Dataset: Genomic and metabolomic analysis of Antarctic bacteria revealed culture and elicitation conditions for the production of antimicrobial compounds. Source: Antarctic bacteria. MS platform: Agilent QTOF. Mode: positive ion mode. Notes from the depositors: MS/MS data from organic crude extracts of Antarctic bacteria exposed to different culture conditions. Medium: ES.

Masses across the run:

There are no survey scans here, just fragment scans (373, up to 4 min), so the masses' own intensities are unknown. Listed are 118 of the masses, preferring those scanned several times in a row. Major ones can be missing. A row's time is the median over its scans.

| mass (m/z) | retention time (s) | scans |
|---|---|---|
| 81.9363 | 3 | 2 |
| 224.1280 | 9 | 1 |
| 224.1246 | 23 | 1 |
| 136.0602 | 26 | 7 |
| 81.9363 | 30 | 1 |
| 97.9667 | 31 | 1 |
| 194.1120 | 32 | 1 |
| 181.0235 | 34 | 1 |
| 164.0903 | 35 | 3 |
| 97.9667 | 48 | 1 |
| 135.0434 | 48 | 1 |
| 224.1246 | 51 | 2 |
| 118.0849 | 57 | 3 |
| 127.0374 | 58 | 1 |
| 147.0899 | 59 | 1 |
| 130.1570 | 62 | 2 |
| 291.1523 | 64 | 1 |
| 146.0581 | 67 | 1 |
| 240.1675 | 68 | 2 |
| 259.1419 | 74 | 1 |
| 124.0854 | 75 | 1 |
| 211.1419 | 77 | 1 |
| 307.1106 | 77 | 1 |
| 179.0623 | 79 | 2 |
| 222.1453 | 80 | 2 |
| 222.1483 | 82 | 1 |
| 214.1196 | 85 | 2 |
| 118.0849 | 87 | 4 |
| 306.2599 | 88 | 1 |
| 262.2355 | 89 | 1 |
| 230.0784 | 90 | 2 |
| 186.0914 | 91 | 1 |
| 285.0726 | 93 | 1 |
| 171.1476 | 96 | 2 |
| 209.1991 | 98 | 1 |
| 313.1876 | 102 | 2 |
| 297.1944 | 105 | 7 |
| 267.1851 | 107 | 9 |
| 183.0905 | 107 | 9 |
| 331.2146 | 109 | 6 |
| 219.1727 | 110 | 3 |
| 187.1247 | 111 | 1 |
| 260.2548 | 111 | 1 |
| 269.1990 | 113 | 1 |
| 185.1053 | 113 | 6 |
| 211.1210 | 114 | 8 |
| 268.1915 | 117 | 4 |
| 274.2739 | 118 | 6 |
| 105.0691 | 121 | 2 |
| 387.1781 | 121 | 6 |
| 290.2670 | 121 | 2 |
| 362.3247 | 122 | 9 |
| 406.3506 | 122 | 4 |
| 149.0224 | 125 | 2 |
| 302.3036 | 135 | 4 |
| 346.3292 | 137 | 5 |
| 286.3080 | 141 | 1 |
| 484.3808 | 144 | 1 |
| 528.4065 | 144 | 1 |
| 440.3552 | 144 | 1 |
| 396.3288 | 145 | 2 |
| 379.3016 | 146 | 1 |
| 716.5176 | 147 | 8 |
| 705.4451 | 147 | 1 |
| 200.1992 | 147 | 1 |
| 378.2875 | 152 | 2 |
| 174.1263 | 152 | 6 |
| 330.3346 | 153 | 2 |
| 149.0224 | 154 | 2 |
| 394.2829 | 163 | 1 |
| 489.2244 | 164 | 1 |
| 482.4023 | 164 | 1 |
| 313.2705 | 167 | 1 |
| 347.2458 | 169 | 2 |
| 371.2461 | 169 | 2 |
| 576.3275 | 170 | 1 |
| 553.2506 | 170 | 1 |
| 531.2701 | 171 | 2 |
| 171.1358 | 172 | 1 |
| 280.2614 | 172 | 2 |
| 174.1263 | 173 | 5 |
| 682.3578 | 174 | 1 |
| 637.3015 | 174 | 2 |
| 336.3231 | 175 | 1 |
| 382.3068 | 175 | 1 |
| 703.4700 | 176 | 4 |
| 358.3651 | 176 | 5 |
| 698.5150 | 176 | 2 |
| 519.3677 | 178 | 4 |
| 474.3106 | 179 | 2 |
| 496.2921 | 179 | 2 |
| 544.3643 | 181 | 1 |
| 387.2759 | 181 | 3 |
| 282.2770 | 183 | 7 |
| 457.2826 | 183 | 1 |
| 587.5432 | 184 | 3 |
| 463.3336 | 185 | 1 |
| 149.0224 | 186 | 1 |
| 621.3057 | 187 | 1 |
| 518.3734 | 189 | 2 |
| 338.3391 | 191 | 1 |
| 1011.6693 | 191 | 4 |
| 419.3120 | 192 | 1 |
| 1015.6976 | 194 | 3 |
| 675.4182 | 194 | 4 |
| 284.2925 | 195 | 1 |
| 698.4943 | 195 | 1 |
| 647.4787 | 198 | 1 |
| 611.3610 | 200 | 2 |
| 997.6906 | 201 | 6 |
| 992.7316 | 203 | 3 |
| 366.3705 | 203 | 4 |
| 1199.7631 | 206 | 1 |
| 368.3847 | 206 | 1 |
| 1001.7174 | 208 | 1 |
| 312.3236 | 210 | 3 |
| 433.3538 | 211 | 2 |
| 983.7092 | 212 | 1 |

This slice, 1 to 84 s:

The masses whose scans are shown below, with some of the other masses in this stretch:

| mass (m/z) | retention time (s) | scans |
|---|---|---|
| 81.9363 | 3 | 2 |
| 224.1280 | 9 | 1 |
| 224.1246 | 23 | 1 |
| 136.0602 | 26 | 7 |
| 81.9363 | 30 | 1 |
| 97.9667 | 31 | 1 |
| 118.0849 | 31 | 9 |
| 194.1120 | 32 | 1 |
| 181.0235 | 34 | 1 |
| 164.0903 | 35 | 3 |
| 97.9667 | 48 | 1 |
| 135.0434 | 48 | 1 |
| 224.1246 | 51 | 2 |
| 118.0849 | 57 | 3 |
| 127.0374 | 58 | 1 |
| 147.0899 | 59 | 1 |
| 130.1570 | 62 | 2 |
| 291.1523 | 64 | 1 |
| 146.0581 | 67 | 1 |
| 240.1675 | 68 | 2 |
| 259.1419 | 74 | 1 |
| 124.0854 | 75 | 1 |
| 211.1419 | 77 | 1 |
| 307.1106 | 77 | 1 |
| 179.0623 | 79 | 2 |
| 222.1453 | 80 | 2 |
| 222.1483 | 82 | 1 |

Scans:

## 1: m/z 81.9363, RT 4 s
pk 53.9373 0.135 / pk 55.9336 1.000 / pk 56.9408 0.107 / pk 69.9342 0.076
Reads as inorganic or metal-containing ion. Confidence 0.80.

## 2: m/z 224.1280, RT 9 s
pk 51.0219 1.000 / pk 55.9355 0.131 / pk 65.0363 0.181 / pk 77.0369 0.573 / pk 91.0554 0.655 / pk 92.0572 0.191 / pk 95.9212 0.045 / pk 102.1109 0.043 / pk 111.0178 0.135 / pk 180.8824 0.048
The ion is C12H18NO3+. A better scan would help confirm this. Confidence 0.95.
Annotated peaks:
51.0219 = C4H3+ loss of C8H15NO3
77.0369 = C6H5+ loss of C6H13NO3
91.0554 = C7H7+ loss of C5H11NO3

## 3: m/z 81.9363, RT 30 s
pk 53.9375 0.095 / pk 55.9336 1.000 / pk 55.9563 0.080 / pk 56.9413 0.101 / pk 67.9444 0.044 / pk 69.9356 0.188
Reads as inorganic or metal-containing ion. Confidence 0.80.

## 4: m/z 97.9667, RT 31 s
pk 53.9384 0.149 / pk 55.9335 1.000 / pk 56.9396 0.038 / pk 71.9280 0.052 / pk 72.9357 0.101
Reads as inorganic or metal-containing ion. Confidence 0.80.

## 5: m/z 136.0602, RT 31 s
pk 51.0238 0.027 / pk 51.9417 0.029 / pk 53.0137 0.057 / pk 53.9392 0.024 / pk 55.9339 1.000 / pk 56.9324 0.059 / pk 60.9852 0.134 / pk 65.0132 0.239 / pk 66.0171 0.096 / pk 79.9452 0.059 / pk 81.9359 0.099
Tentative composition C5H6N5+. Some main peaks are unassigned, so the spectrum may be mixed.

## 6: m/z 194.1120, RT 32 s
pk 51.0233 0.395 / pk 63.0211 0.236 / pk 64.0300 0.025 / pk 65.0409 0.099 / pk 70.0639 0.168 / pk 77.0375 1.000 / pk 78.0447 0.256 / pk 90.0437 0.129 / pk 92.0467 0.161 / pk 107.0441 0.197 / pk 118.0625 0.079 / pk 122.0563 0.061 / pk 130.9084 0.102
By mass alone: 70.0639 C4H8N+. Commonly read as 70.0639 (proline immonium), though other structures fit. Candidate ion formulas, none certain: C6H16N3O4+ 0.35. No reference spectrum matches.

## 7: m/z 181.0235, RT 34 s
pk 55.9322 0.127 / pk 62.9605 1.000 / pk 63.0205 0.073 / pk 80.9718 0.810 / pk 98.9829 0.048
Reads as inorganic or metal-containing ion. Confidence 0.80.

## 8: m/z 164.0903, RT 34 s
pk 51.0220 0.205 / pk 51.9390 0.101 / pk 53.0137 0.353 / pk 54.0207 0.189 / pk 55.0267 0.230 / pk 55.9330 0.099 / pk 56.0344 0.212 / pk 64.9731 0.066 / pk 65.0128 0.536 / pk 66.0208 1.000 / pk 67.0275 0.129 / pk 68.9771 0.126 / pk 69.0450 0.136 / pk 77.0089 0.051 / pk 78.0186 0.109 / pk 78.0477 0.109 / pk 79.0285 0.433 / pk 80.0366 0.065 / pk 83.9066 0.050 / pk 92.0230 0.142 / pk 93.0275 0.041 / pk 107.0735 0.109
Ion C7H10N5+, likely [M+H]+ of C7H9N5; structure open. Confidence 0.87.
Ranked candidates for C7H9N5 [M+H]+:
6-dimethylaminopurine, CN(C)c1ncnc2nc[nH]c12, p=0.11
not listed, p=0.89
Annotated peaks:
51.0220 = C4H3+ loss of C3H7N5
53.0137 = C2HN2+ loss of C5H9N3
65.0128 = C3HN2+ loss of C4H9N3
67.0275 = C3H3N2+ loss of C4H7N3
69.0450 = C3H5N2+ loss of C4H5N3
79.0285 = C4H3N2+ loss of C3H7N3
92.0230 = C4H2N3+ loss of C3H8N2

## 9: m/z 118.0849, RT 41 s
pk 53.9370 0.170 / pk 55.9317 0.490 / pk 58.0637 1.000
Tentative composition C5H12NO2+. Confidence 0.85.
Annotated peaks:
58.0637 = C3H8N+ loss of C2H4O2

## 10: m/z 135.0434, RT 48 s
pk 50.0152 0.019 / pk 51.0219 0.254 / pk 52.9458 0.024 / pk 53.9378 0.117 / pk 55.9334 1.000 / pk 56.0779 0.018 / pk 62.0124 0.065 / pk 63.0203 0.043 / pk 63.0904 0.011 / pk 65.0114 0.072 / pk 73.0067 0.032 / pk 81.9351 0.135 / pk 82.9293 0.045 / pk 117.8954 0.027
Tentative composition C8H7O2+. Another ion of the same compound would help confirm this. Some main peaks are unassigned, so the spectrum may be mixed.

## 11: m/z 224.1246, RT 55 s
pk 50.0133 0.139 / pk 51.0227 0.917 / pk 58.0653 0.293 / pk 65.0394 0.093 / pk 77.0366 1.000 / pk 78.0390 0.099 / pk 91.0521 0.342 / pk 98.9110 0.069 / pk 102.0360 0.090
By mass alone: 65.0394 C5H5+, 58.0653 C3H8N+. Formula: undetermined. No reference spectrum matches.

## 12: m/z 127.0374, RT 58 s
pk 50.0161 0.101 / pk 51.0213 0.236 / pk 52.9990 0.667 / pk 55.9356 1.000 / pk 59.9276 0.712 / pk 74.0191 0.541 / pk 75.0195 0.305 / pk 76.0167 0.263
Tentative composition C6H7O3+. A better scan would help confirm this. Some main peaks are unassigned, so the spectrum may be mixed.

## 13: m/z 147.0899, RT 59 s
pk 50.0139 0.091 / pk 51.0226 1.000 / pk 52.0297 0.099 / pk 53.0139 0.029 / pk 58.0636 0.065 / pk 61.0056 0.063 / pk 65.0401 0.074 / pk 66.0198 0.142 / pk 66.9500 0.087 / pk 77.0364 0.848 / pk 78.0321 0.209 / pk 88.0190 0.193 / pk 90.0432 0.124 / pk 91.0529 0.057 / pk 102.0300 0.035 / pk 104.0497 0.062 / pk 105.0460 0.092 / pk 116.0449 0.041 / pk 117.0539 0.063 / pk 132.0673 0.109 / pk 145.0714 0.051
Tentative composition C9H11N2+. A better scan would help confirm this. Confidence 0.87.
Ranked candidates for C9H10N2 [M+H]+:
Dimethylbenzimidazole, Cc1cc2nc[nH]c2cc1C, p=0.43
1,3-Dimethylpyrrolo[1,2-a]pyrazine, Cc1cn2cccc2c(C)n1, p=0.05
3,4-Dimethylpyrrolo[1,2-a]pyrazine, Cc1ncc2cccn2c1C, p=0.04
not listed, p=0.48
Annotated peaks:
51.0226 = C4H3+ loss of C5H8N2
58.0636 = C3H8N+ loss of C6H3N
78.0321 = C5H4N+ loss of C4H7N
91.0529 = C7H7+ loss of C2H4N2
104.0497 = C7H6N+ loss of C2H5N
105.0460 = C6H5N2+ loss of C3H6

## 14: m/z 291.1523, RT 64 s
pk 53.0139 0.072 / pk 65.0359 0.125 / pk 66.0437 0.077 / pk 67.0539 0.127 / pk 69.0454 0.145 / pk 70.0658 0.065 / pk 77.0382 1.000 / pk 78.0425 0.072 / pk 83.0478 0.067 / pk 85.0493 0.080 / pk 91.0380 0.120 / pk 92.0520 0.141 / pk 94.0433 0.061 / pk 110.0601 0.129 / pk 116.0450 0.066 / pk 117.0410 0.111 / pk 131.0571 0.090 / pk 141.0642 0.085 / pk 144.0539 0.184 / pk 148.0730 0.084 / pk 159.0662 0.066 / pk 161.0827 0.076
By mass alone: 91.0380 C3H7O3+, 70.0658 C4H8N+, 69.0454 C3H5N2+, 53.0139 C2HN2+. Formula: undetermined. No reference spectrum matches.

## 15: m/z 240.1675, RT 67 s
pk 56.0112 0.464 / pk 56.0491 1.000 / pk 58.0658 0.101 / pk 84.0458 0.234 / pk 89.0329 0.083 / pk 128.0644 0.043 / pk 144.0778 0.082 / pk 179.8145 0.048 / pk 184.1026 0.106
Tentative composition C12H22N3O2+. A better scan would help confirm this. Confidence 0.67.
Annotated peaks:
56.0491 = C3H6N+ loss of C9H16N2O2
58.0658 = C3H8N+ loss of C9H14N2O2
89.0329 = C2H5N2O2+ loss of C10H17N
144.0778 = C5H10N3O2+ loss of C7H12

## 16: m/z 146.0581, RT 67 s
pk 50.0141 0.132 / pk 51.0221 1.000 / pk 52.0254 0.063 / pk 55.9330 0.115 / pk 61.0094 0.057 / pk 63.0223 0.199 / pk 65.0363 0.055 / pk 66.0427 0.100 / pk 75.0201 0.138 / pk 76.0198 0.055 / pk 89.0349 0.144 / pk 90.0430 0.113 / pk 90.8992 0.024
The ion is C9H8NO+. A better scan would help confirm this. Confidence 0.95.
Annotated peaks:
51.0221 = C4H3+ loss of C5H5NO
63.0223 = C5H3+ loss of C4H5NO

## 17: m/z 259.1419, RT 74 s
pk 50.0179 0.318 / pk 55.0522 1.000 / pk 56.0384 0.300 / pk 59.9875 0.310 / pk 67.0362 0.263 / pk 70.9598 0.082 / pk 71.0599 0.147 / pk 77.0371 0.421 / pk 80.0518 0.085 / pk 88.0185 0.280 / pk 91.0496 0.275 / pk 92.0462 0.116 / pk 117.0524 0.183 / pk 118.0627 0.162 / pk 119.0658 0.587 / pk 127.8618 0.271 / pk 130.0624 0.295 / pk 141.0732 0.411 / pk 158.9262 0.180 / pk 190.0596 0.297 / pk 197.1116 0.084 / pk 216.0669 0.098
Tentative composition C15H19N2O2+. Another ion of the same compound would help confirm this. Some main peaks are unassigned, so the spectrum may be mixed.

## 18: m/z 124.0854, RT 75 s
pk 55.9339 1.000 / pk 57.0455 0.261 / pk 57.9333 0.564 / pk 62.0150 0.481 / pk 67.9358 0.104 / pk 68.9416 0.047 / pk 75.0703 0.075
Reads as inorganic or metal-containing ion. A better scan would help confirm this. Confidence 0.77.

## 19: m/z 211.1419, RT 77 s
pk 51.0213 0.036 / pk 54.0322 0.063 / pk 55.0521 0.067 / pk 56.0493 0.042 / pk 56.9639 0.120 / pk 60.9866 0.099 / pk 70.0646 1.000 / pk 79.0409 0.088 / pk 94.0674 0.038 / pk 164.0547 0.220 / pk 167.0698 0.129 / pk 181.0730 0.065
Ion C11H19N2O2+, likely [M+H]+ of C11H18N2O2; structure open. A better scan would help confirm this. Confidence 0.74.
Ranked candidates for C11H18N2O2 [M+H]+:
Cyclo(proline-leucine), CC(C)CC1NC(=O)C2CCCN2C1=O, p=0.11
not listed, p=0.89
Annotated peaks:
54.0322 = C3H4N+ loss of C8H15NO2
56.0493 = C3H6N+ loss of C8H13NO2
70.0646 = C4H8N+ loss of C7H11NO2

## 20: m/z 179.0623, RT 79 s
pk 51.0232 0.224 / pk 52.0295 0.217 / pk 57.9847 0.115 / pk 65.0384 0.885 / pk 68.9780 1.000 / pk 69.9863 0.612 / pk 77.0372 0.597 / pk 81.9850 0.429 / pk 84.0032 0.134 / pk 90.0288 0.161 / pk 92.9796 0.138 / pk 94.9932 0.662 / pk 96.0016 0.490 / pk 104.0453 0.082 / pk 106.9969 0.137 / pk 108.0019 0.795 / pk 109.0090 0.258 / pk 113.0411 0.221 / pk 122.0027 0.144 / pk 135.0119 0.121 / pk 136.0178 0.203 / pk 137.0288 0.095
Tentatively N,N-dimethyl-1,3-benzothiazol-2-amine, CN(C)c1nc2ccccc2s1 (C9H10N2S, [M+H]+). Confidence 0.61.
Ranked candidates for C9H10N2S [M+H]+:
N,N-dimethyl-1,3-benzothiazol-2-amine, CN(C)c1nc2ccccc2s1, p=0.61
not listed, p=0.39
Annotated peaks:
51.0232 = C4H3+ loss of C5H8N2S
65.0384 = C5H5+ loss of C4H6N2S
68.9780 = C3HS+ loss of C6H10N2
77.0372 = C6H5+ loss of C3H6N2S
94.9932 = C5H3S+ loss of C4H8N2
109.0090 = C6H5S+ loss of C3H6N2
113.0411 = C6H9S+ loss of C3H2N2

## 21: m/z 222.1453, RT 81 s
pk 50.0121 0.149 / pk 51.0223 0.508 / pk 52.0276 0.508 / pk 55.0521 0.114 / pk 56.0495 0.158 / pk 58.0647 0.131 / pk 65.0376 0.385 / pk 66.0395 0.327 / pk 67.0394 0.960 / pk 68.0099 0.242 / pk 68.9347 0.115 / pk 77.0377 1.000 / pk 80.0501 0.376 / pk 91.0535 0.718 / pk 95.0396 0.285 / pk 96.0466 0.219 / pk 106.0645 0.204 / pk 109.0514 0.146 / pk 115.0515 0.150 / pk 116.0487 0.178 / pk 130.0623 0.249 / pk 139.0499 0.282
By mass alone: 58.0647 C3H8N+, 56.0495 C3H6N+. Formula: undetermined. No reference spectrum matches.

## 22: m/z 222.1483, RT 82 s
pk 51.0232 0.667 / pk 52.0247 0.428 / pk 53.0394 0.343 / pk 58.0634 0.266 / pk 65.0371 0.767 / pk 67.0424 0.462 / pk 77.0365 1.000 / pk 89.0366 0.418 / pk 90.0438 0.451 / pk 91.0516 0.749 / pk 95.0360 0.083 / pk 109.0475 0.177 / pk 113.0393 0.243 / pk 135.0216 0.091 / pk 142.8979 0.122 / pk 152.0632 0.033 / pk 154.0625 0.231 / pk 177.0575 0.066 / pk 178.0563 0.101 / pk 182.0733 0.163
The ion is C13H20NO2+. A better scan would help confirm this. Some main peaks are unassigned, so the spectrum may be mixed.

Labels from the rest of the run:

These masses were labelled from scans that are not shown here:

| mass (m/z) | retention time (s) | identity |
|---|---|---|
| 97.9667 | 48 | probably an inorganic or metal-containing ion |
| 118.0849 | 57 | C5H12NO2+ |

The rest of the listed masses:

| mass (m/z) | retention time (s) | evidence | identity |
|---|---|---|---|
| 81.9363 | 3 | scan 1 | probably an inorganic or metal-containing ion |
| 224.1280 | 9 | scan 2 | probably C12H18NO3+ |
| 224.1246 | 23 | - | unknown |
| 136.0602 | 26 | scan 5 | tentatively C5H6N5+ (the spectrum may be mixed) |
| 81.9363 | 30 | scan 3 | probably an inorganic or metal-containing ion |
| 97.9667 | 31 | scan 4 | probably an inorganic or metal-containing ion |
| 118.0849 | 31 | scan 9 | tentatively C5H12NO2+ |
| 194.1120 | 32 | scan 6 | unknown |
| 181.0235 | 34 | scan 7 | probably an inorganic or metal-containing ion |
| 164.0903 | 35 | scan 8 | probably C7H9N5 [M+H]+ |
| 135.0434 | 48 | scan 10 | tentatively C8H7O2+ (the spectrum may be mixed) |
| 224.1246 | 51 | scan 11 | unknown |
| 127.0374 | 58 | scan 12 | tentatively C6H7O3+ (the spectrum may be mixed) |
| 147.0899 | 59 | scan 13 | tentatively C9H11N2+ |
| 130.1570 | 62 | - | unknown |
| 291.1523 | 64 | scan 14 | unknown |
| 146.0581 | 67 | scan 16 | probably C9H8NO+ |
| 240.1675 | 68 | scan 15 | tentatively C12H22N3O2+ |
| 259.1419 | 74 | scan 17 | tentatively C15H19N2O2+ (the spectrum may be mixed) |
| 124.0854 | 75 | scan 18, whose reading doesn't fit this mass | unknown |
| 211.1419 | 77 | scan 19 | probably C11H18N2O2 [M+H]+ |
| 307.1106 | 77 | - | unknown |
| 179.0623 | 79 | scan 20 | tentatively N,N-dimethyl-1,3-benzothiazol-2-amine, C9H10N2S [M+H]+, usually a lab contaminant |
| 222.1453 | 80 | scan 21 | unknown |
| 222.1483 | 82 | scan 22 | probably C13H20NO2+ (the spectrum may be mixed) |